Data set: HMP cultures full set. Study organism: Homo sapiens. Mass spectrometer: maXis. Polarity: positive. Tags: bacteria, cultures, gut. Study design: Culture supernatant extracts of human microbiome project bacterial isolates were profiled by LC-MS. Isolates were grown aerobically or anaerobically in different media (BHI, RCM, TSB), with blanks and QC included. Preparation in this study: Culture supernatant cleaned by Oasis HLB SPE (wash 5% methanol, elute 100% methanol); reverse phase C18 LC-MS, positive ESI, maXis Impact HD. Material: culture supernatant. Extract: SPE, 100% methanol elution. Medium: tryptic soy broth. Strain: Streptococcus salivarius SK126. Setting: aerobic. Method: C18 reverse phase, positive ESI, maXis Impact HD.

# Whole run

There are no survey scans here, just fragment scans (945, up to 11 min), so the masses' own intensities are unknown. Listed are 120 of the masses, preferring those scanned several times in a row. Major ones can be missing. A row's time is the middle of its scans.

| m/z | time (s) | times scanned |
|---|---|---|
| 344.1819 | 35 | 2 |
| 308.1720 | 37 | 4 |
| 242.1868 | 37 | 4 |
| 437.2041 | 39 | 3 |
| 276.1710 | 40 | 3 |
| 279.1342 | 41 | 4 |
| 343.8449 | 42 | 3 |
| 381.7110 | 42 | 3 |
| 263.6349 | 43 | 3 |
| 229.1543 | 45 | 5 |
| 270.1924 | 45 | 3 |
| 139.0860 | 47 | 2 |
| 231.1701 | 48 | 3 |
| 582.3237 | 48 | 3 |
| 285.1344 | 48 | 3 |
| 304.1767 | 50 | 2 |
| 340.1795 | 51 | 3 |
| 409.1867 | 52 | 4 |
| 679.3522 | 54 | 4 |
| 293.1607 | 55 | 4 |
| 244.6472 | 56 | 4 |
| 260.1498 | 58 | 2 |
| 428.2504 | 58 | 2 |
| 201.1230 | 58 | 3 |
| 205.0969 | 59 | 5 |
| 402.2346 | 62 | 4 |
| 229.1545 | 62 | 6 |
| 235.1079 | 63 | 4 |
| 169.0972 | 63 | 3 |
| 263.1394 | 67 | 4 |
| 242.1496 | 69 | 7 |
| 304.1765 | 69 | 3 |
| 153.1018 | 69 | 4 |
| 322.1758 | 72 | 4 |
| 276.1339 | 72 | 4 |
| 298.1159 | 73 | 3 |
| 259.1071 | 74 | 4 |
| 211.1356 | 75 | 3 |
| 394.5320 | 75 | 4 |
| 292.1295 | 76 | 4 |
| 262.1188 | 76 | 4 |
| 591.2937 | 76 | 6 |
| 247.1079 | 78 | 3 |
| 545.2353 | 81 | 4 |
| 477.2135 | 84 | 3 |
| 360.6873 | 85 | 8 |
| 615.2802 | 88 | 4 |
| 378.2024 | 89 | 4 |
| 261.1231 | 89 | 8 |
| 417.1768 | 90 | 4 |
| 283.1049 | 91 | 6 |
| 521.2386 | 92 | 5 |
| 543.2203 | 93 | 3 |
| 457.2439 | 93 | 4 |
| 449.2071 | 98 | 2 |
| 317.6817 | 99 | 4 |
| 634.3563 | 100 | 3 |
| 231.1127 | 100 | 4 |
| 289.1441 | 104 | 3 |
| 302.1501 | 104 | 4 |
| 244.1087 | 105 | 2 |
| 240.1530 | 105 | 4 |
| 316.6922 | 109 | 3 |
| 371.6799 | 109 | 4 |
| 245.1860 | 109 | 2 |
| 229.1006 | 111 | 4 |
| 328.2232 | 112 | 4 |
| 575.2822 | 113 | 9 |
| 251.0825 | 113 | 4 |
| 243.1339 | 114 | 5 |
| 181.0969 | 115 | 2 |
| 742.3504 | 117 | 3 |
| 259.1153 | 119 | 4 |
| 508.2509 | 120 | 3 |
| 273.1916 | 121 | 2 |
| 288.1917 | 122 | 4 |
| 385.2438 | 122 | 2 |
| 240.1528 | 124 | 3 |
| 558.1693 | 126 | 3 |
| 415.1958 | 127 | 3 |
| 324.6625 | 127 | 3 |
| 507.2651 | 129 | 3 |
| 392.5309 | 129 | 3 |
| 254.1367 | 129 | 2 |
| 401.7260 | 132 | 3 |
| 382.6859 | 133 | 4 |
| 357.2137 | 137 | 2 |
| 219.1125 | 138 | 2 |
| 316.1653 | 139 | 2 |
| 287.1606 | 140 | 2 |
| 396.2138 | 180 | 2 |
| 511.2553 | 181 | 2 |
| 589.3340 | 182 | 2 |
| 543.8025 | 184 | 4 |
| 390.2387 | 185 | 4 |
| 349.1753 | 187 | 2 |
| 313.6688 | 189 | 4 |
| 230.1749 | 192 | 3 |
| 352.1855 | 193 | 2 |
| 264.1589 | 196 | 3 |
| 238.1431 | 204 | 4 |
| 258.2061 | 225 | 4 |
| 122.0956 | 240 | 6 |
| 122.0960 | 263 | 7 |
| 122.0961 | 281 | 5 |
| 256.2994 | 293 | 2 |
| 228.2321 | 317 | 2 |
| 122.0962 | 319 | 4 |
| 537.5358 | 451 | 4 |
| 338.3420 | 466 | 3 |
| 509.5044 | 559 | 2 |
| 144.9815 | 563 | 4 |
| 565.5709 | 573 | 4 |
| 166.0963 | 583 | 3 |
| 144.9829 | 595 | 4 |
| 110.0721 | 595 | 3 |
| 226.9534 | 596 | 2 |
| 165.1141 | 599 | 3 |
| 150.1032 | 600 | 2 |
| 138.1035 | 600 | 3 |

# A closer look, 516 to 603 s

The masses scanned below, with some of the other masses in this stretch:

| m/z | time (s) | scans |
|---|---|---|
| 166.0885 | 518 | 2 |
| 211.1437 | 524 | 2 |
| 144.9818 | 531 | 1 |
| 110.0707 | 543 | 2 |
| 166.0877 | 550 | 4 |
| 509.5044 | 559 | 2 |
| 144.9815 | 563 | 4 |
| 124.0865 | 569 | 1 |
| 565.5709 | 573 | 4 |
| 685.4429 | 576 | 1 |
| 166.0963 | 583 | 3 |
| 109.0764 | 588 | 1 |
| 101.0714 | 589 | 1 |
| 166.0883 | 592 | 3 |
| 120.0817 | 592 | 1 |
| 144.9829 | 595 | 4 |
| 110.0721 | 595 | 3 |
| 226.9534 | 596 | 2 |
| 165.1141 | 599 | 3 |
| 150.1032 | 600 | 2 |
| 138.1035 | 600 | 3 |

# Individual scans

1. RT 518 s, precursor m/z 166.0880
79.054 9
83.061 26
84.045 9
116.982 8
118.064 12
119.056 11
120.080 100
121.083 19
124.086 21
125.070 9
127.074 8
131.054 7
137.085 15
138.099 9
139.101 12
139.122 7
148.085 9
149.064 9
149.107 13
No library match. Formula: undetermined. Small ions: 84.045 C4H6NO+, 79.054 C6H7+.

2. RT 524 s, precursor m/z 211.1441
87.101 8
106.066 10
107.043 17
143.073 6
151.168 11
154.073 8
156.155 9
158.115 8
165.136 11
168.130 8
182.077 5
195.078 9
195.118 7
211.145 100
Composition C11H19N2O2+; not identified further. This scan alone may not settle the call.

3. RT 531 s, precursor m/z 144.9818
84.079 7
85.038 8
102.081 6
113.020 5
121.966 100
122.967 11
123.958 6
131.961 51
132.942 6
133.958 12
Likely inorganic or metal-containing ion. Confidence 0.80.

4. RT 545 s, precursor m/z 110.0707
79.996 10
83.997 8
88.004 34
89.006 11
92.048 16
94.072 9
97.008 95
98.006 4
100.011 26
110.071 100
C5H8N3+; most likely C5H7N3 as [M+H]+. No structure assigned. Much of the strong signal is not assigned to this ion.

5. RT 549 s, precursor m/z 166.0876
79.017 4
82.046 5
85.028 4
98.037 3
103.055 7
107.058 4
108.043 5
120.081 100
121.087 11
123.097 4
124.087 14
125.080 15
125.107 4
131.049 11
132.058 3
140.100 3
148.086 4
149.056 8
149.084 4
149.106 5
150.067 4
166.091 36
Likely Phenylalanine, NC(Cc1ccccc1)C(=O)O (C9H11NO2, [M+H]+). Confidence 0.86.
Chance of each structure for C9H11NO2 [M+H]+:
- Phenylalanine, NC(Cc1ccccc1)C(=O)O 86%
- none of these 14%
Assigned peaks:
- m/z 103.055 C8H7+ (CH5NO2 lost)
- m/z 120.081 C8H10N+ phenylalanine immonium
- m/z 121.087 C8H11N+•
- m/z 131.049 C9H7O+ (H2O + NH3 lost)

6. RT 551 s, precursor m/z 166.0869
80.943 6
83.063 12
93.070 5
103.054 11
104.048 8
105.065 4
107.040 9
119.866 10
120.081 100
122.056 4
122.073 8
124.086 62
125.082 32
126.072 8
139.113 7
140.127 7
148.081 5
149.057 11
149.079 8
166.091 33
C9H12NO2+; most likely C9H11NO2 as [M+H]+. No structure assigned. Confidence 0.94.
Chance of each structure for C9H11NO2 [M+H]+:
- Phenylalanine, NC(Cc1ccccc1)C(=O)O 16%
- none of these 84%
Assigned peaks:
- m/z 93.070 C7H9+ (C2H3NO2 lost)
- m/z 103.054 C8H7+ (CH5NO2 lost)
- m/z 104.048 C7H6N+ (C2H6O2 lost)
- m/z 120.081 C8H10N+ (CH2O2 lost)

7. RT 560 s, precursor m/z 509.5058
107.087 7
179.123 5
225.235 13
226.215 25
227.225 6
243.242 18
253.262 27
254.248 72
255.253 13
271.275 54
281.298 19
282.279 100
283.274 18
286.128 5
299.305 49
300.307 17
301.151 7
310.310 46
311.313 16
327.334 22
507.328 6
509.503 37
C32H65N2O2+; most likely C32H64N2O2 as [M+H]+. No structure assigned. Confidence 0.91. Class: Fatty Acyls.
Chance of each structure for C32H64N2O2 [M+H]+:
- N-[2-(tetradecanoylamino)ethyl]hexadecanamide, CCCCCCCCCCCCCCCC(=O)NCCNC(=O)CCCCCCCCCCCCC 50%
- none of these 50%
Assigned peaks:
- m/z 226.215 C14H28NO+
- m/z 243.242 C14H31N2O+
- m/z 253.262 C16H33N2+
- m/z 254.248 C16H32NO+
- m/z 271.275 C16H35N2O+
- m/z 282.279 C18H36NO+
- m/z 283.274 C17H35N2O+
- m/z 299.305 C18H39N2O+
- m/z 310.310 C20H40NO+
- m/z 327.334 C20H43N2O+
- m/z 509.503 precursor

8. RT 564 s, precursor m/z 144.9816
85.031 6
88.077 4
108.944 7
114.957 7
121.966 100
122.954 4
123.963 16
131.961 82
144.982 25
Likely inorganic or metal-containing ion. Confidence 0.80.

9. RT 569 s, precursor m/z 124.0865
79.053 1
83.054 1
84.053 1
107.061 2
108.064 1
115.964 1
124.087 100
C6H10N3+; most likely C6H9N3 as [M+H]+. No structure assigned.

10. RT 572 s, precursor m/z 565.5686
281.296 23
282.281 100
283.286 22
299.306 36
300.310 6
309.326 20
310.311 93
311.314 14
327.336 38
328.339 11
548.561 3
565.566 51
Composition C36H73N2O2+; not identified further. Confidence 1.00.
Assigned peaks:
- m/z 281.296 C18H37N2+
- m/z 299.306 C18H39N2O+
- m/z 309.326 C20H41N2+
- m/z 310.311 C20H40NO+
- m/z 327.336 C20H43N2O+
- m/z 565.566 precursor

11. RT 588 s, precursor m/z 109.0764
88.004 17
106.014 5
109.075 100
Best ion formula, uncertain: C6H9N2+. This scan alone may not settle the call.

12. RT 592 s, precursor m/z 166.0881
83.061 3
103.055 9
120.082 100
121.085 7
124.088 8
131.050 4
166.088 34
Best ion formula, uncertain: C6H16NO2S+. This scan alone may not settle the call.

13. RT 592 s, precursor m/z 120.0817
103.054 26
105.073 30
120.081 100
Best ion formula, uncertain: C8H10N+. This scan alone may not settle the call.

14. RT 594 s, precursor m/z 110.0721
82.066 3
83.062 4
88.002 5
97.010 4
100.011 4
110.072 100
Composition C5H8N3+; not identified further. This scan alone may not settle the call.

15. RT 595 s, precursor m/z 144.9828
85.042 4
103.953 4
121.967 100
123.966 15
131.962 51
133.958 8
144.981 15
Likely inorganic or metal-containing ion. Confidence 0.80.

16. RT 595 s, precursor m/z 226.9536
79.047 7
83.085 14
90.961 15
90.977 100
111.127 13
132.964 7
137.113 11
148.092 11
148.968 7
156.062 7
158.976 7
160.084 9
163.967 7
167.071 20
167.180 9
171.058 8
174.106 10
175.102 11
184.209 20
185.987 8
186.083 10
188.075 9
Likely salt cluster ion. This scan alone may not settle the call. Confidence 0.94.

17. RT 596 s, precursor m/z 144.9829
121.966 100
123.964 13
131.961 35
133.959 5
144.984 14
Best ion formula, uncertain: C5H2N2NaS+. This scan alone may not settle the call. Much of the strong signal is not assigned to this ion.

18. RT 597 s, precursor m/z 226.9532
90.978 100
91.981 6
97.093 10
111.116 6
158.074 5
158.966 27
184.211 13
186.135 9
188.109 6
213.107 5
Likely salt cluster ion. Confidence 0.97.

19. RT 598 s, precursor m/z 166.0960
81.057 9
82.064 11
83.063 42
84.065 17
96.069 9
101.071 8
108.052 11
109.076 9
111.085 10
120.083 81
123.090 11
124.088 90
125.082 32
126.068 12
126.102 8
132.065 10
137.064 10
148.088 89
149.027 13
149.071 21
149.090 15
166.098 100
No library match. Formula: undetermined. Precursor loses HNCO to 123.090. Small ions: 109.076 C6H9N2+, 101.071 C4H9N2O+.

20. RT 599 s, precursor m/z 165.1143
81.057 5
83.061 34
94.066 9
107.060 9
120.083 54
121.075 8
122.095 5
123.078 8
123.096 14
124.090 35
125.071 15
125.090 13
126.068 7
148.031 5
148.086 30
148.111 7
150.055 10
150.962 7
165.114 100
Best ion formula, uncertain: C8H13N4+. This scan alone may not settle the call.

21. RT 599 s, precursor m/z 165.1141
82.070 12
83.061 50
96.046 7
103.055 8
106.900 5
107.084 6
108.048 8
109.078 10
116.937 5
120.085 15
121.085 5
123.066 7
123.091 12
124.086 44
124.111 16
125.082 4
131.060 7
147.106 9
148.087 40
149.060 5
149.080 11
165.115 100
Possibly a dimer of the ion at 83.061. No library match. Candidate ion formulas, none certain: C8H13N4+ 0.86. Top candidate: [M+H]+ of C8H12N4. Assuming C8H13N4+: fragments: 148.087 C8H10N3+, 125.082 C5H9N4+, 124.086 C6H10N3+, 123.091 C7H11N2+, 123.066 C5H7N4+, 83.061 C4H7N2+. Precursor loses NH3 to 148.087, C3H6 to 123.066.

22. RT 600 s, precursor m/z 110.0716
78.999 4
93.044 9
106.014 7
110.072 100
C5H8N3+; most likely C5H7N3 as [M+H]+. No structure assigned.

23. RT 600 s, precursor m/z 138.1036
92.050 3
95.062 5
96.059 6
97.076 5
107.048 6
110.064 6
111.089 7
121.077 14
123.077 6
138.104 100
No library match. Formula: undetermined. Precursor loses NH3 to 121.077. Small ions: 97.076 C5H9N2+, 92.050 C6H6N+.

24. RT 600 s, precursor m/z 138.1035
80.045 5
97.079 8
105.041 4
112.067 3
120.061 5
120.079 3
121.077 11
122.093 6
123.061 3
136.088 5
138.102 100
Best ion formula, uncertain: C7H12N3+. This scan alone may not settle the call.

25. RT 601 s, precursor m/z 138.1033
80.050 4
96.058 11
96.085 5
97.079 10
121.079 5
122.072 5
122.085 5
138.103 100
Composition C7H12N3+; not identified further. This scan alone may not settle the call.

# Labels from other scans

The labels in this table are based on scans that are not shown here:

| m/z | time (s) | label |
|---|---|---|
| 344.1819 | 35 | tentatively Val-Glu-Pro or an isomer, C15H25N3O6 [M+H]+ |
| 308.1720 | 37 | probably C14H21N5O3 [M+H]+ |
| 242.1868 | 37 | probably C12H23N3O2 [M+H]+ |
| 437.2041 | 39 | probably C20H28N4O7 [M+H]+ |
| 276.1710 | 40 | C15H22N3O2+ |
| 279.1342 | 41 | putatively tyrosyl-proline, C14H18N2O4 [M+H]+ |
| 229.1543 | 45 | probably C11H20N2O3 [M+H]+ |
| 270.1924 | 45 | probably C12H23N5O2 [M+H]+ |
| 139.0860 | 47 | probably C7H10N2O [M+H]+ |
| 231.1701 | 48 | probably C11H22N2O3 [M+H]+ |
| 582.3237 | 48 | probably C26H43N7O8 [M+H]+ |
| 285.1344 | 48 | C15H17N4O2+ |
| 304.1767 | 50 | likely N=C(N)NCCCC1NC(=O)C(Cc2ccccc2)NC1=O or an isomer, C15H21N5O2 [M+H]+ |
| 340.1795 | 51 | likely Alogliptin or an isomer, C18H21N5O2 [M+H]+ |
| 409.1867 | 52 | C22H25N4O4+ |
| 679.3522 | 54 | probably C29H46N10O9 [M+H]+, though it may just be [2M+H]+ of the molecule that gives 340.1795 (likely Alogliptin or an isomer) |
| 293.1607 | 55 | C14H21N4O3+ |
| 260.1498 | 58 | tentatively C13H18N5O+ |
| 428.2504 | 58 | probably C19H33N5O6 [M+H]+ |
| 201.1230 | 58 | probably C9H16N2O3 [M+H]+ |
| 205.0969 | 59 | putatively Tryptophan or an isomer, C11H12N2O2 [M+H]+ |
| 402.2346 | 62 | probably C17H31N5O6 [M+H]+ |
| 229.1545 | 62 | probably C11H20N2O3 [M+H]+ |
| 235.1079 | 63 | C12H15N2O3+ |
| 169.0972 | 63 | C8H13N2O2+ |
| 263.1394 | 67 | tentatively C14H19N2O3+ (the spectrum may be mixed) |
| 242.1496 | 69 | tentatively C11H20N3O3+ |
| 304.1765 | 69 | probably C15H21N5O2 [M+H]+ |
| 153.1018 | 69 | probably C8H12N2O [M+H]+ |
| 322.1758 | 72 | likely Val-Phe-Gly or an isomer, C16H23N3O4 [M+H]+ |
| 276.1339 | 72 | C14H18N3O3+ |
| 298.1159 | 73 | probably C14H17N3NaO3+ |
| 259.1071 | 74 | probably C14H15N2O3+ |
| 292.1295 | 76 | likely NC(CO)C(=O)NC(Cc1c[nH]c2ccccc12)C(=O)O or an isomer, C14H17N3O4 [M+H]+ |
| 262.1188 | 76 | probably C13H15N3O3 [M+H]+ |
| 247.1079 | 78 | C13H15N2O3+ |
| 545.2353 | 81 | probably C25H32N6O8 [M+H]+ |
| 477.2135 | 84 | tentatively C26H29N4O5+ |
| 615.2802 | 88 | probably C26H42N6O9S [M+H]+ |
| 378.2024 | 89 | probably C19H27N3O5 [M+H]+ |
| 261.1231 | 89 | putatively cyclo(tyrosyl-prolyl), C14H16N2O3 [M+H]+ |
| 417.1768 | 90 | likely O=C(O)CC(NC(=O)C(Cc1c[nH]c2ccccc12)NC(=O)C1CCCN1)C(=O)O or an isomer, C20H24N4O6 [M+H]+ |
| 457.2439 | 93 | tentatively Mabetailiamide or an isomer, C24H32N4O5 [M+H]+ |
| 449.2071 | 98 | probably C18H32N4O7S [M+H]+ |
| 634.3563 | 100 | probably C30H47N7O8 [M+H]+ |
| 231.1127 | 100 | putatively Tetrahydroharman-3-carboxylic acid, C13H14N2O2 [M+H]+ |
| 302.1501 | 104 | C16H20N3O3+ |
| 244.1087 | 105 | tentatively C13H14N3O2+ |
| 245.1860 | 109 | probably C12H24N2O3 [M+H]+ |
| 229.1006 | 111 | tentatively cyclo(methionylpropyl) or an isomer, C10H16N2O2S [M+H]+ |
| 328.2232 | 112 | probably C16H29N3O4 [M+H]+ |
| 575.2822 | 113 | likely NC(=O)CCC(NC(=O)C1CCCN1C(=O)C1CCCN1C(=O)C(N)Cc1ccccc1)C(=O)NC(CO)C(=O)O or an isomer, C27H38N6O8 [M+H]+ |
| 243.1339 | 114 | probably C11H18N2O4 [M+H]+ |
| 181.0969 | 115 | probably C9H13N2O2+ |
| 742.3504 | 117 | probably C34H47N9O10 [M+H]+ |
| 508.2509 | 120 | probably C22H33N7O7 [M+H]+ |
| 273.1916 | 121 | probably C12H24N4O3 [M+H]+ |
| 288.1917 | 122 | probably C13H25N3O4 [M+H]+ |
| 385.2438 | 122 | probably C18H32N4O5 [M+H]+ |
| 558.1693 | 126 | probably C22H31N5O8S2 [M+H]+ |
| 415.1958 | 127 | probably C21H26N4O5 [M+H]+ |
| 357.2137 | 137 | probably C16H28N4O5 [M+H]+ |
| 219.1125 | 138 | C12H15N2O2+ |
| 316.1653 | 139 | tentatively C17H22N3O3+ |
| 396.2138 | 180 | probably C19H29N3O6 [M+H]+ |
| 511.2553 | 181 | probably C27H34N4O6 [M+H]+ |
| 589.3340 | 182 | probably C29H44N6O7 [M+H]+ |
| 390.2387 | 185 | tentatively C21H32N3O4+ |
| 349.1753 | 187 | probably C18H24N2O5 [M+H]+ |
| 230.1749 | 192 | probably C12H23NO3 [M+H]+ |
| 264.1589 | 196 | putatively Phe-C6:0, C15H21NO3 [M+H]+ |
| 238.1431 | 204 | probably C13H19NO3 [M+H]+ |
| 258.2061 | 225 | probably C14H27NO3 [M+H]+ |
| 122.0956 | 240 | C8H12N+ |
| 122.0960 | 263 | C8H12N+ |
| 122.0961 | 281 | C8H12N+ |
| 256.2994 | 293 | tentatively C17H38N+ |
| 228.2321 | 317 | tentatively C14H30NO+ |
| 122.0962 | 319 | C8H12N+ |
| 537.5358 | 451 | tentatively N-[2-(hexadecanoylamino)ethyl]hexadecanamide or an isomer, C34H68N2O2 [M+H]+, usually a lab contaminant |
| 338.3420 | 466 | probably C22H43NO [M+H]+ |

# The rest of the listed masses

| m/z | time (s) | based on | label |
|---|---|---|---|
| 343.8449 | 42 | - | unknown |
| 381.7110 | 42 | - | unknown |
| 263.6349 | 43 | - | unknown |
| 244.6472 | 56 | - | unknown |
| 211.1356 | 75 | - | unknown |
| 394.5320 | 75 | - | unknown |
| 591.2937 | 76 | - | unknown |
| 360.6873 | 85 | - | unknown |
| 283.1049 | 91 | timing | probably [M+Na]+ of the molecule that gives 261.1231 (putatively cyclo(tyrosyl-prolyl)) |
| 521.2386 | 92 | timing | probably [2M+H]+ of the molecule that gives 261.1231 (putatively cyclo(tyrosyl-prolyl)) |
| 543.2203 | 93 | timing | probably [2M+Na]+ of the molecule that gives 261.1231 (putatively cyclo(tyrosyl-prolyl)) |
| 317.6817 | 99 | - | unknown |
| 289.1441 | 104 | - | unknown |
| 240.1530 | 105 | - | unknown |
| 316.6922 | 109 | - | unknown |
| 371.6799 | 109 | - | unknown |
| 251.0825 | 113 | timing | probably [M+Na]+ of the molecule that gives 229.1006 (tentatively cyclo(methionylpropyl) or an isomer) |
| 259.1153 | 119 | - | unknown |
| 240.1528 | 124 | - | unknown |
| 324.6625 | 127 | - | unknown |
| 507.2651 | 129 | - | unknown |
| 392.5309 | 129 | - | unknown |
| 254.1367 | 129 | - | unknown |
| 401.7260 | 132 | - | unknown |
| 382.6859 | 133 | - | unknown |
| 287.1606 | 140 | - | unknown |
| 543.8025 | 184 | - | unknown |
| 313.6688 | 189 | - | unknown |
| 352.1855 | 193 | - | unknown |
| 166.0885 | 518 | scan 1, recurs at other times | unknown (perhaps background, or a peak's tail) |
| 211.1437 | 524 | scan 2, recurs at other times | probably C11H19N2O2+ (perhaps background, or a peak's tail) |
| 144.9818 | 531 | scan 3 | probably an inorganic or metal-containing ion |
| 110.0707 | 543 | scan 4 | probably C5H7N3 [M+H]+ (the spectrum may be mixed) |
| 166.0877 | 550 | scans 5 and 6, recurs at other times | likely Phenylalanine, C9H11NO2 [M+H]+ (perhaps background, or a peak's tail) |
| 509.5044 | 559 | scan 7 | probably C32H64N2O2 [M+H]+ |
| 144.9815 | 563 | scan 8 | probably an inorganic or metal-containing ion |
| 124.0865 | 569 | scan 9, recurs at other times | probably C6H9N3 [M+H]+ (perhaps background, or a peak's tail) |
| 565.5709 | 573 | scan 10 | C36H73N2O2+ |
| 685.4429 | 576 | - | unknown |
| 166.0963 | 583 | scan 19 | unknown |
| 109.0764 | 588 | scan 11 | tentatively C6H9N2+ |
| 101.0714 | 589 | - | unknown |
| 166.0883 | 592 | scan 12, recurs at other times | tentatively C6H16NO2S+ (perhaps background, or a peak's tail) |
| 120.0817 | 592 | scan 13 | tentatively C8H10N+ |
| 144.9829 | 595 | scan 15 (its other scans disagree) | probably an inorganic or metal-containing ion |
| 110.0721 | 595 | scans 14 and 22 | probably C5H7N3 [M+H]+ |
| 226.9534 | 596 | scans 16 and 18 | probably a salt cluster ion |
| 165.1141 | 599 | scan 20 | tentatively C8H13N4+ |
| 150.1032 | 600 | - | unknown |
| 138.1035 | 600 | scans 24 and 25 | tentatively C7H12N3+ |

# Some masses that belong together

- At 89 s, 4 masses probably come from one molecule, putatively cyclo(tyrosyl-prolyl) (C14H16N2O3): 261.1231 [M+H]+, 283.1049 [M+Na]+, 521.2386 [2M+H]+ and 543.2203 [2M+Na]+.
- At 111 s, 2 masses probably come from one molecule, tentatively cyclo(methionylpropyl) or an isomer (C10H16N2O2S): 229.1006 [M+H]+ and 251.0825 [M+Na]+.